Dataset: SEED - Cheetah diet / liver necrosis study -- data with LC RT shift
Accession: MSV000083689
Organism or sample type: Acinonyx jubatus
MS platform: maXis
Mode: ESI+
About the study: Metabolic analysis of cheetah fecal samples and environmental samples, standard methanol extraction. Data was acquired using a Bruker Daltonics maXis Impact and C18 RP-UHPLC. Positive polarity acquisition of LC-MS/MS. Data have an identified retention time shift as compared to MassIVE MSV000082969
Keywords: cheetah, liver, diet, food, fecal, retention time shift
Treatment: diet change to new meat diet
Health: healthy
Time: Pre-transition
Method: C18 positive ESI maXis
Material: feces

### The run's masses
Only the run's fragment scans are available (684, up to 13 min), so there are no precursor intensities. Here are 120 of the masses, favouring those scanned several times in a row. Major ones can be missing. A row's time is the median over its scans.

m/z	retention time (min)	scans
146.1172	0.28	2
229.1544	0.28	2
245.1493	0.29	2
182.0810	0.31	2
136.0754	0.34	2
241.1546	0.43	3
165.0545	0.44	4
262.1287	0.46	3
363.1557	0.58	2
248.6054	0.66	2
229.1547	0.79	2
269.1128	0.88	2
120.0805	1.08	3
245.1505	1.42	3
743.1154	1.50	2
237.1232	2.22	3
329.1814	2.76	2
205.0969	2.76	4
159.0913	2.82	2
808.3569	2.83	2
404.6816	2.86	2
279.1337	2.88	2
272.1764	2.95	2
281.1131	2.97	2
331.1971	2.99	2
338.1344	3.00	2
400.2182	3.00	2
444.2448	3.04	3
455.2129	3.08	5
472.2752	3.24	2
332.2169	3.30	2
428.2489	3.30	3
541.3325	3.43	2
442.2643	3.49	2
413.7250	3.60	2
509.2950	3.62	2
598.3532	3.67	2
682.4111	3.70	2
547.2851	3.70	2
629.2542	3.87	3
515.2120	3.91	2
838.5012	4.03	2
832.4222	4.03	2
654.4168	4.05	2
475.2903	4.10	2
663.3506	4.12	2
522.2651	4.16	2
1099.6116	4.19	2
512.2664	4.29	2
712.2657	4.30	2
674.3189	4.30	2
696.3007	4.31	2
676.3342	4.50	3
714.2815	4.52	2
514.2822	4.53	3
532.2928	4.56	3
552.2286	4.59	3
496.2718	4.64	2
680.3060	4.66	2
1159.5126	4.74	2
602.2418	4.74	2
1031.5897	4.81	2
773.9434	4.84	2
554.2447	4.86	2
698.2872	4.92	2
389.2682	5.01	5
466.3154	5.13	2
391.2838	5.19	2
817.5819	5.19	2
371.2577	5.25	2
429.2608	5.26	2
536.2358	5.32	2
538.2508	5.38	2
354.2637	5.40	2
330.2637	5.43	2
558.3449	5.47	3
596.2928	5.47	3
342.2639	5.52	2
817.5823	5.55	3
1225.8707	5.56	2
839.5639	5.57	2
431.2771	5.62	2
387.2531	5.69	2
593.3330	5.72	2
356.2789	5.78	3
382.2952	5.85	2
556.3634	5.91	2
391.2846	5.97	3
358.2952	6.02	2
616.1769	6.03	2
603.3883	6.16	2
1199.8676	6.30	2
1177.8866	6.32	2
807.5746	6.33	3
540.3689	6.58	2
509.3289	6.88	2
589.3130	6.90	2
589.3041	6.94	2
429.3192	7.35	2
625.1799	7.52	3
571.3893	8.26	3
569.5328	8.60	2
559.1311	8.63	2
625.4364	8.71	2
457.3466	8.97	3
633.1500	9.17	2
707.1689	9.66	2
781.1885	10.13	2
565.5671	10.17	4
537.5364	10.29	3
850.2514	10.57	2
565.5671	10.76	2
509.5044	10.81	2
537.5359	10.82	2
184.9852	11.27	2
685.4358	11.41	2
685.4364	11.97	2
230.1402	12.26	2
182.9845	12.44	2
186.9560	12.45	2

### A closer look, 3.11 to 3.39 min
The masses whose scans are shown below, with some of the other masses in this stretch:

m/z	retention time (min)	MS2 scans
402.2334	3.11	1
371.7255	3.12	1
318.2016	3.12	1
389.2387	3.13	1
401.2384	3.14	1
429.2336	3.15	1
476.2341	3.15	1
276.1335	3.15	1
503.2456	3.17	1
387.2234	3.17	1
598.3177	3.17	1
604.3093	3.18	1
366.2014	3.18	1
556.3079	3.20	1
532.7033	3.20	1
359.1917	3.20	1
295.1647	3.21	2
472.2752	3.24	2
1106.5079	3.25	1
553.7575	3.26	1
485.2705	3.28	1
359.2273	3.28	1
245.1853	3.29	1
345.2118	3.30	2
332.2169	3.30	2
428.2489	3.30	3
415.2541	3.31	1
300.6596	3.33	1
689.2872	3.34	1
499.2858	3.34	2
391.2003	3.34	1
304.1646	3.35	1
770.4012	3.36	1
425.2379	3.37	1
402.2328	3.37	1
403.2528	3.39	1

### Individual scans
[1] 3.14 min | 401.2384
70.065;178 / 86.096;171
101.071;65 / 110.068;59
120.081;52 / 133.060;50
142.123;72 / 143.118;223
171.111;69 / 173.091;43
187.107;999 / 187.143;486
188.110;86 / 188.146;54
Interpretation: Ion C18H33N4O6+, likely [M+H]+ of C18H32N4O6; structure open. Estimated probability 0.95.
Candidates for C18H32N4O6 [M+H]+, with the chance of each:
  CCC(C)C(NC(=O)C(N)C(C)O)C(=O)N1CCCC1C(=O)NC(C)C(=O)O (in silico): 0.08
  CC(C)CC(NC(=O)C(N)C(C)O)C(=O)N1CCCC1C(=O)NC(C)C(=O)O (in silico): 0.06
  none of these: 0.86
Peak assignments:
  70.065 C4H8N+
  86.096 C5H12N+
  101.071 C4H9N2O+
  120.081 C8H10N+
  133.060 C4H9N2O3+
  142.123 C8H16NO+
  143.118 C7H15N2O+
  173.091 C7H13N2O3+
  187.107 C8H15N2O3+
  187.143 C9H19N2O2+

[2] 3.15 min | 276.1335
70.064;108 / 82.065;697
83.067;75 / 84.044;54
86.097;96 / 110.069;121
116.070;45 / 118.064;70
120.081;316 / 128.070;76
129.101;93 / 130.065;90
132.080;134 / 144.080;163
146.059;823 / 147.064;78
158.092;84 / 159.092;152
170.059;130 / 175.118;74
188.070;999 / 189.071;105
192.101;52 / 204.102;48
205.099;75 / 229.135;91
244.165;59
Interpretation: Ion C14H18N3O3+, likely [M+H]+ of C14H17N3O3; structure open. Estimated probability 0.94.
Candidates for C14H17N3O3 [M+H]+, with the chance of each:
  Alanyl-tryptophan, CC(N)C(=O)NC(Cc1c[nH]c2ccccc12)C(=O)O: 0.48
  none of these: 0.52
Peak assignments:
  70.064 C4H8N+
  82.065 C5H8N+
  84.044 C4H6NO+
  86.097 C5H12N+
  116.070 C5H10NO2+
  120.081 C8H10N+
  128.070 C6H10NO2+
  130.065 C9H8N+
  132.080 C9H10N+
  144.080 C10H10N+
  146.059 C9H8NO+
  158.092 C6H12N3O2+
  159.092 C10H11N2+
  170.059 C11H8NO+
  188.070 C11H10NO2+ (loss of C3H8N2O)
  192.101 C11H14NO2+ (loss of C3H4N2O)
  204.102 C12H14NO2+ (loss of C2H4N2O)

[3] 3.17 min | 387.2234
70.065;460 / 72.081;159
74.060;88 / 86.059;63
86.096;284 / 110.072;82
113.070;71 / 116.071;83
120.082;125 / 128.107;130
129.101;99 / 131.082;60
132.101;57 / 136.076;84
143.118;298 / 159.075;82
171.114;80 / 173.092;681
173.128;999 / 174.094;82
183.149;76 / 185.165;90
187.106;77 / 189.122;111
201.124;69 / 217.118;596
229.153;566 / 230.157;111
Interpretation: Ion formula probably C17H31N4O6+. Estimated probability 0.84.
Peak assignments:
  70.065 C4H8N+
  72.081 C4H10N+
  74.060 C3H8NO+
  86.059 C4H8NO+
  86.096 C5H12N+
  110.072 C5H8N3+
  113.070 C5H9N2O+
  116.071 C5H10NO2+
  120.082 C8H10N+
  128.107 C7H14NO+
  131.082 C5H11N2O2+
  132.101 C6H14NO2+
  136.076 C8H10NO+
  143.118 C7H15N2O+
  159.075 C6H11N2O3+
  173.092 C7H13N2O3+
  173.128 C8H17N2O2+
  183.149 C10H19N2O+
  185.165 C10H21N2O+
  189.122 C8H17N2O3+
  201.124 C9H17N2O3+
  217.118 C9H17N2O4+
  229.153 C11H21N2O3+

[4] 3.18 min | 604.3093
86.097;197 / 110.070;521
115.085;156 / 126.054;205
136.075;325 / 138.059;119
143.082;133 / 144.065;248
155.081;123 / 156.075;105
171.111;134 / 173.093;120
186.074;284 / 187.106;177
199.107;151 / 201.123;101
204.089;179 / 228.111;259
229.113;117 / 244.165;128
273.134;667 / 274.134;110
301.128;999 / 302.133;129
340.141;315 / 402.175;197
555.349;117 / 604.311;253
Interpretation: By mass alone: 155.081 C7H11N2O2+, 144.065 C6H10NO3+, 143.082 C6H11N2O2+, 86.097 C5H12N+. Possible markers: 86.097 (leucine or isoleucine immonium).

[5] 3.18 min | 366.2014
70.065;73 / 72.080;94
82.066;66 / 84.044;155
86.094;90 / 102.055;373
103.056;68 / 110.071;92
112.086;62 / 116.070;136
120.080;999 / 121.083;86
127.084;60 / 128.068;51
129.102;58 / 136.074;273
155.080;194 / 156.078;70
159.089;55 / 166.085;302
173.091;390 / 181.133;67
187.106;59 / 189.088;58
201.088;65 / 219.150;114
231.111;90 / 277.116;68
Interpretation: Ion C18H28N3O5+, likely [M+H]+ of C18H27N3O5; structure open. Estimated probability 0.76.
Candidates for C18H27N3O5 [M+H]+, with the chance of each:
  Val-Thr-Phe, CC(C)C(N)C(=O)NC(C(=O)NC(Cc1ccccc1)C(=O)O)C(C)O: 0.08
  Leu-Ser-Phe, CC(C)CC(N)C(=O)NC(CO)C(=O)NC(Cc1ccccc1)C(=O)O: 0.06
  Val-Phe-Thr, CC(C)C(N)C(=O)NC(Cc1ccccc1)C(=O)NC(C(=O)O)C(C)O: 0.03
  none of these: 0.83
Peak assignments:
  70.065 C4H8N+
  72.080 C4H10N+
  84.044 C4H6NO+
  102.055 C4H8NO2+
  110.071 C5H8N3+
  112.086 C5H10N3+
  116.070 C5H10NO2+
  120.080 C8H10N+
  129.102 C6H13N2O+
  155.080 C7H11N2O2+
  166.085 C9H12NO2+
  173.091 C7H13N2O3+
  181.133 C10H17N2O+
  219.150 C13H19N2O+

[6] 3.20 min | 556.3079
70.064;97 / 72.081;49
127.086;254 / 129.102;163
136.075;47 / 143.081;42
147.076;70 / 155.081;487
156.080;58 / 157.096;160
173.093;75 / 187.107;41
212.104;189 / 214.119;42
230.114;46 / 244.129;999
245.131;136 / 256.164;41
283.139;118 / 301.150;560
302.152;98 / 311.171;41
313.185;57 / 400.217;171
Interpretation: Ion C24H42N7O8+, likely [M+H]+ of C24H41N7O8; structure open. Estimated probability 0.93.
Peak assignments:
  72.081 C4H10N+
  127.086 C6H11N2O+
  129.102 C6H13N2O+
  136.075 C8H10NO+
  143.081 C6H11N2O2+
  147.076 C5H11N2O3+
  155.081 C7H11N2O2+
  156.080 C11H10N+
  157.096 C7H13N2O2+
  173.093 C7H13N2O3+
  187.107 C8H15N2O3+
  214.119 C9H16N3O3+
  244.129 C10H18N3O4+
  256.164 C12H22N3O3+
  301.150 C12H21N4O5+
  311.171 C14H23N4O4+
  313.185 C13H29O8+
  400.217 C17H30N5O6+

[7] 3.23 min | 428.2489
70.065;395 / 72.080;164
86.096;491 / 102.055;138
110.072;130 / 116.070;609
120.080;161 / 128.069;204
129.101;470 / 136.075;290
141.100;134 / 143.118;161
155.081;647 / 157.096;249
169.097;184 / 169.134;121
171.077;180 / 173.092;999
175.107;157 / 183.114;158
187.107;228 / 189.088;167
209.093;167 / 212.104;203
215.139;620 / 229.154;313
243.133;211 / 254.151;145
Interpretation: Ion C19H34N5O6+, likely [M+H]+ of C19H33N5O6; structure open. A better scan would help confirm this. Estimated probability 0.87.
Peak assignments:
  70.065 C4H8N+
  72.080 C4H10N+
  86.096 C5H12N+
  102.055 C4H8NO2+
  110.072 C5H8N3+
  116.070 C5H10NO2+
  120.080 C8H10N+
  136.075 C8H10NO+
  143.118 C7H15N2O+
  155.081 C7H11N2O2+
  157.096 C7H13N2O2+
  169.097 C8H13N2O2+
  169.134 C9H17N2O+
  173.092 C7H13N2O3+
  175.107 C7H15N2O3+
  183.114 C9H15N2O2+
  187.107 C8H15N2O3+
  189.088 C7H13N2O4+
  212.104 C11H16O4+•
  215.139 C10H19N2O3+
  229.154 C11H21N2O3+
  243.133 C11H19N2O4+

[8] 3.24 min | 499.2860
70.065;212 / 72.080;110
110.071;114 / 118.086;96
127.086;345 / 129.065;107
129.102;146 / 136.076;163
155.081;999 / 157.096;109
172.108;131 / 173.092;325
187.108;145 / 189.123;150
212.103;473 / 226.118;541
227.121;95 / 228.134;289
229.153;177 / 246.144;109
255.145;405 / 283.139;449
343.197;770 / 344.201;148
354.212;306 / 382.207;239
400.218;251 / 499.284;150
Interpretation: Ion C22H39N6O7+, likely [M+H]+ of C22H38N6O7; structure open. A better scan would help confirm this. Estimated probability 0.74.
Peak assignments:
  70.065 C4H8N+
  72.080 C4H10N+
  110.071 C5H8N3+
  118.086 C5H12NO2+
  127.086 C6H11N2O+
  129.065 C5H9N2O2+
  129.102 C6H13N2O+
  136.076 C8H10NO+
  155.081 C7H11N2O2+
  172.108 C7H14N3O2+
  173.092 C7H13N2O3+
  187.108 C8H15N2O3+
  189.123 C8H17N2O3+
  212.103 C9H14N3O3+
  226.118 C10H16N3O3+
  228.134 C10H18N3O3+
  246.144 C10H20N3O4+
  255.145 C11H19N4O3+
  283.139 C12H19N4O4+
  343.197 C15H27N4O5+
  354.212 C16H28N5O4+
  382.207 C17H28N5O5+
  400.218 C17H30N5O6+ (loss of C5H9NO)
  499.284 precursor

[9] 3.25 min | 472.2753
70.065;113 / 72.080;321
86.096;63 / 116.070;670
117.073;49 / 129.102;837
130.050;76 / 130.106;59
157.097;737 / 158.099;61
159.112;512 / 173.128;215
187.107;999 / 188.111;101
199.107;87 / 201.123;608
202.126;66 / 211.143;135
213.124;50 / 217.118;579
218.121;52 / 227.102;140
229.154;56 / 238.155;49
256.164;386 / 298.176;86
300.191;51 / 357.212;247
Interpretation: Ion formula probably C21H38N5O7+. Estimated probability 0.69.
Candidates for C21H37N5O7 [M+H]+, with the chance of each:
  CC(C)C(NC(=O)CN)C(=O)NC(C(=O)NC(C(=O)N1CCCC1C(=O)O)C(C)O)C(C)C (in silico): 0.12
  none of these: 0.88
Peak assignments:
  70.065 C4H8N+
  72.080 C4H10N+
  86.096 C5H12N+
  116.070 C5H10NO2+
  129.102 C6H13N2O+
  130.050 C5H8NO3+
  157.097 C7H13N2O2+
  159.112 C7H15N2O2+
  173.128 C8H17N2O2+
  187.107 C8H15N2O3+
  199.107 C9H15N2O3+
  201.123 C9H17N2O3+
  211.143 C11H19N2O2+
  213.124 C10H17N2O3+
  217.118 C9H17N2O4+
  227.102 C10H15N2O4+
  229.154 C11H21N2O3+
  238.155 C12H20N3O2+
  256.164 C12H22N3O3+
  298.176 C14H24N3O4+
  300.191 C14H26N3O4+
  357.212 C16H29N4O5+

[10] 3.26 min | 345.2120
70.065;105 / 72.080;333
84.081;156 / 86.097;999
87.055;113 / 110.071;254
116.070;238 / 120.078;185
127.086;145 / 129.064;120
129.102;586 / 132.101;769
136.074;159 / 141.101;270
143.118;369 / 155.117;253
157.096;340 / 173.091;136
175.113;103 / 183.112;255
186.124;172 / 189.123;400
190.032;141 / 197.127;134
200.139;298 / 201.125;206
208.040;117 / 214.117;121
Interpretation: Ion C15H29N4O5+, likely [M+H]+ of C15H28N4O5; structure open. A better scan would help confirm this. Estimated probability 0.82.
Candidates for C15H28N4O5 [M+H]+, with the chance of each:
  Asn-Val-Leu, CC(C)CC(NC(=O)C(NC(=O)C(N)CC(N)=O)C(C)C)C(=O)O: 0.15
  Asn-Val-Ile, CCC(C)C(NC(=O)C(NC(=O)C(N)CC(N)=O)C(C)C)C(=O)O: 0.04
  none of these: 0.81
Peak assignments:
  70.065 C4H8N+
  72.080 C4H10N+
  84.081 C5H10N+
  86.097 C5H12N+
  87.055 C3H7N2O+
  110.071 C5H8N3+
  116.070 C5H10NO2+
  127.086 C6H11N2O+
  129.102 C6H13N2O+
  132.101 C6H14NO2+
  141.101 C7H13N2O+
  143.118 C7H15N2O+
  155.117 C8H15N2O+
  157.096 C7H13N2O2+
  173.091 C7H13N2O3+
  183.112 C9H15N2O2+
  186.124 C8H16N3O2+
  189.123 C8H17N2O3+
  190.032 C4H6N4O5+•
  197.127 C10H17N2O2+
  200.139 C9H18N3O2+

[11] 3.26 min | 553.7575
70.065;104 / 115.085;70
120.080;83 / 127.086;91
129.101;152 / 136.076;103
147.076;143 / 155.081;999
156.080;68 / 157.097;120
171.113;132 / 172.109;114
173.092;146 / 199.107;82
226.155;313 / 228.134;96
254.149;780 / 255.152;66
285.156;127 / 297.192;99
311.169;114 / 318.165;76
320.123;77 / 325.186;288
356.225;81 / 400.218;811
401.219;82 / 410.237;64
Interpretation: By mass alone: 173.092 C7H13N2O3+, 171.113 C8H15N2O2+, 157.097 C7H13N2O2+, 156.080 C11H10N+, 147.076 C5H11N2O3+, 136.076 C8H10NO+, 120.080 C8H10N+, 70.065 C4H8N+.

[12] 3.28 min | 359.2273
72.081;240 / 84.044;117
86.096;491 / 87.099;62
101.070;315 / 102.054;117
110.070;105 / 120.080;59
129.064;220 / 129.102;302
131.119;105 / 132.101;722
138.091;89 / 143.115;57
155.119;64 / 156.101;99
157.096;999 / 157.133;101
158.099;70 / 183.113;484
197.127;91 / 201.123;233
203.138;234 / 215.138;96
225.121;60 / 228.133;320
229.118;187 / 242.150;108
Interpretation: Ion C16H31N4O5+, likely [M+H]+ of C16H30N4O5; structure open. Estimated probability 0.96.
Peak assignments:
  72.081 C4H10N+
  84.044 C4H6NO+
  86.096 C5H12N+
  101.070 C4H9N2O+
  129.102 C6H13N2O+
  132.101 C6H14NO2+
  138.091 C8H12NO+
  156.101 C8H14NO2+
  157.096 C7H13N2O2+
  157.133 C8H17N2O+
  183.113 C9H15N2O2+
  201.123 C9H17N2O3+
  203.138 C9H19N2O3+
  215.138 C10H19N2O3+
  229.118 C10H17N2O4+
  242.150 C11H20N3O3+

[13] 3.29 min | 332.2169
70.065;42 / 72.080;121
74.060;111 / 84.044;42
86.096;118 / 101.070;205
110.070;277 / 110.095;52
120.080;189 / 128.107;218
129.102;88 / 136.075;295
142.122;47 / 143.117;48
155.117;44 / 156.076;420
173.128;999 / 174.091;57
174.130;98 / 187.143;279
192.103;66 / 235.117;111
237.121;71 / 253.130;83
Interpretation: Ion C15H30N3O5+, likely [M+H]+ of C15H29N3O5; structure open. Estimated probability 0.95.
Candidates for C15H29N3O5 [M+H]+, with the chance of each:
  Thr-Val-Ile, CCC(C)C(NC(=O)C(NC(=O)C(N)C(C)O)C(C)C)C(=O)O: 0.19
  Thr-Val-Leu, CC(C)CC(NC(=O)C(NC(=O)C(N)C(C)O)C(C)C)C(=O)O: 0.17
  none of these: 0.64
Peak assignments:
  70.065 C4H8N+
  72.080 C4H10N+
  74.060 C3H8NO+
  84.044 C4H6NO+
  86.096 C5H12N+
  101.070 C4H9N2O+
  110.070 C5H8N3+
  110.095 C7H12N+
  120.080 C8H10N+
  128.107 C7H14NO+
  129.102 C6H13N2O+
  136.075 C8H10NO+
  142.122 C8H16NO+
  155.117 C8H15N2O+
  156.076 C6H10N3O2+
  173.128 C8H17N2O2+
  174.091 C11H12NO+
  187.143 C9H19N2O2+

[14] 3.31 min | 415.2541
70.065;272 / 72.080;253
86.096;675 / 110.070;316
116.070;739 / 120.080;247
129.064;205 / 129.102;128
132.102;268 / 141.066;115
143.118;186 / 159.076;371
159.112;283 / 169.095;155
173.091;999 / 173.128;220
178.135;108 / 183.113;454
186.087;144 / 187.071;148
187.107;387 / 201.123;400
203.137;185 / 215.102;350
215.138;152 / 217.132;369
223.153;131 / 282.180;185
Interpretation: Ion C19H35N4O6+, likely [M+H]+ of C19H34N4O6; structure open. A better scan would help confirm this. Estimated probability 0.90.
Candidates for C19H34N4O6 [M+H]+, with the chance of each:
  CC(C)CC(N)C(=O)NC(CO)C(=O)NC(C(=O)N1CCCC1C(=O)O)C(C)C (in silico): 0.07
  CCC(C)C(N)C(=O)NC(CO)C(=O)NC(C(=O)N1CCCC1C(=O)O)C(C)C (in silico): 0.04
  none of these: 0.89
Peak assignments:
  70.065 C4H8N+
  72.080 C4H10N+
  86.096 C5H12N+
  116.070 C5H10NO2+
  120.080 C8H10N+
  129.102 C6H13N2O+
  132.102 C6H14NO2+
  141.066 C6H9N2O2+
  143.118 C7H15N2O+
  159.076 C6H11N2O3+
  159.112 C7H15N2O2+
  173.091 C7H13N2O3+
  173.128 C8H17N2O2+
  178.135 C12H18O+•
  183.113 C9H15N2O2+
  186.087 C7H12N3O3+
  187.071 C7H11N2O4+
  187.107 C8H15N2O3+
  201.123 C9H17N2O3+
  215.102 C9H15N2O4+
  215.138 C10H19N2O3+
  223.153 C10H23O5+
  282.180 C14H24N3O3+

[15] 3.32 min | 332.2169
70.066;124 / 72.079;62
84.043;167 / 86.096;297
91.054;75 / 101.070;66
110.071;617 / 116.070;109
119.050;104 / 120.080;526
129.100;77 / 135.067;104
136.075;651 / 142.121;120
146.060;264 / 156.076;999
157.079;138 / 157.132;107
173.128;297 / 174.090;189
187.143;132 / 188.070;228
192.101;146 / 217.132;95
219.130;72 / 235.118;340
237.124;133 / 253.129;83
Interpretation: Ion C15H30N3O5+, likely [M+H]+ of C15H29N3O5; structure open. Estimated probability 0.95.
Peak assignments:
  70.066 C4H8N+
  86.096 C5H12N+
  91.054 C7H7+
  101.070 C4H9N2O+
  110.071 C5H8N3+
  116.070 C5H10NO2+
  119.050 C8H7O+
  120.080 C8H10N+
  135.067 C8H9NO+•
  136.075 C8H10NO+
  146.060 C9H8NO+
  156.076 C6H10N3O2+
  173.128 C8H17N2O2+
  187.143 C9H19N2O2+
  217.132 C13H17N2O+
  237.124 C12H17N2O3+

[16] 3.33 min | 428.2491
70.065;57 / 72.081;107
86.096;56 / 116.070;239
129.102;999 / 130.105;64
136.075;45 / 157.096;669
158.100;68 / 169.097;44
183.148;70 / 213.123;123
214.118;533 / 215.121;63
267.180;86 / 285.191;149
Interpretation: Tentatively CC(C)C(NC(=O)CN)C(=O)NCC(=O)NC(C(=O)N1CCCC1C(=O)O)C(C)C or a related isomer (C19H33N5O6, [M+H]+). Estimated probability 0.61.
Peak assignments:
  70.065 C4H8N+
  72.081 C4H10N+
  86.096 C5H12N+
  116.070 C5H10NO2+
  129.102 C6H13N2O+
  136.075 C8H10NO+
  157.096 C7H13N2O2+
  169.097 C8H13N2O2+
  183.148 C10H19N2O+
  213.123 C10H17N2O3+
  214.118 C9H16N3O3+
  285.191 C13H25N4O3+

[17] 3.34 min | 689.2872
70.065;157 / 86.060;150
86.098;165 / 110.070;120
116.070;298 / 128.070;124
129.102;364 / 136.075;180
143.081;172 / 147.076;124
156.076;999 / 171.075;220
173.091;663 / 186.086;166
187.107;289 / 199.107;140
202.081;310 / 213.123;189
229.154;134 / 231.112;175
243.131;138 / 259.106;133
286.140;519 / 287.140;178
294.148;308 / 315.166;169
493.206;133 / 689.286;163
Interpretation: By mass alone: 173.091 C7H13N2O3+, 156.076 C6H10N3O2+, 147.076 C5H11N2O3+, 143.081 C6H11N2O2+, 136.075 C8H10NO+, 116.070 C5H10NO2+, 86.060 C4H8NO+, 70.065 C4H8N+. Possible markers: 136.075 (tyrosine immonium), 70.065 (proline immonium).

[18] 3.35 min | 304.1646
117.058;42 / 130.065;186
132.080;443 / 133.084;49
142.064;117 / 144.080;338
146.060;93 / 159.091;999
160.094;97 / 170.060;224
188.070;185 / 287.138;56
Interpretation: [M+H]+ of C16H21N3O3; probably tryptophylvaline, CC(C)C(NC(=O)C(N)Cc1c[nH]c2ccccc12)C(=O)O or a near isomer. Estimated probability 0.72.
Peak assignments:
  130.065 C9H8N+
  132.080 C9H10N+
  142.064 C10H8N+
  144.080 C10H10N+
  146.060 C9H8NO+
  159.091 C10H11N2+
  170.060 C11H8NO+
  188.070 C11H10NO2+
  287.138 C16H19N2O3+ (loss of NH3)

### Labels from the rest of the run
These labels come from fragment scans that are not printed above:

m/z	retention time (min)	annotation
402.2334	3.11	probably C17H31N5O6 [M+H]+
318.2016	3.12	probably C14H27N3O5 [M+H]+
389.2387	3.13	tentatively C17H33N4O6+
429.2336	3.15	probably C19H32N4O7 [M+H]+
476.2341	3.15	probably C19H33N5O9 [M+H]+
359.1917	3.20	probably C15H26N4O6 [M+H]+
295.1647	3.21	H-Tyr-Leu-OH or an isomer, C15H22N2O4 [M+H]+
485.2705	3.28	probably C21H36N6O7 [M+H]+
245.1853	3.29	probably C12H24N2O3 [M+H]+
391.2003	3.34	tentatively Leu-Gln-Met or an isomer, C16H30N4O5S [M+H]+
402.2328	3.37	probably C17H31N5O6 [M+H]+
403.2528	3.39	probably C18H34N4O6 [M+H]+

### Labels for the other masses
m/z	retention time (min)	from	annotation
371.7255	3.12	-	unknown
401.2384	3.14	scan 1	probably C18H32N4O6 [M+H]+
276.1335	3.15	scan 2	probably C14H17N3O3 [M+H]+
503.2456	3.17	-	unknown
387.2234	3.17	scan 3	tentatively C17H31N4O6+
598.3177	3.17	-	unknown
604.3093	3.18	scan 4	unknown
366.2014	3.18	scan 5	probably C18H27N3O5 [M+H]+
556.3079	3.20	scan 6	probably C24H41N7O8 [M+H]+
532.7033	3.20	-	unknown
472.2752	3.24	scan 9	tentatively C21H38N5O7+
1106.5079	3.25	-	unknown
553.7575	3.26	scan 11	unknown
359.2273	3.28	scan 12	probably C16H30N4O5 [M+H]+
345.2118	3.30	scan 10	probably C15H28N4O5 [M+H]+
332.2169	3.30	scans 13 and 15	probably C15H29N3O5 [M+H]+
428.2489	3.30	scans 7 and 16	tentatively CC(C)C(NC(=O)CN)C(=O)NCC(=O)NC(C(=O)N1CCCC1C(=O)O)C(C)C or an isomer, C19H33N5O6 [M+H]+
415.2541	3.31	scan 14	probably C19H34N4O6 [M+H]+
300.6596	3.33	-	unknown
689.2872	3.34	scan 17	unknown
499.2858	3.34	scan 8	probably C22H38N6O7 [M+H]+
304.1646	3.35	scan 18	likely tryptophylvaline or an isomer, C16H21N3O3 [M+H]+
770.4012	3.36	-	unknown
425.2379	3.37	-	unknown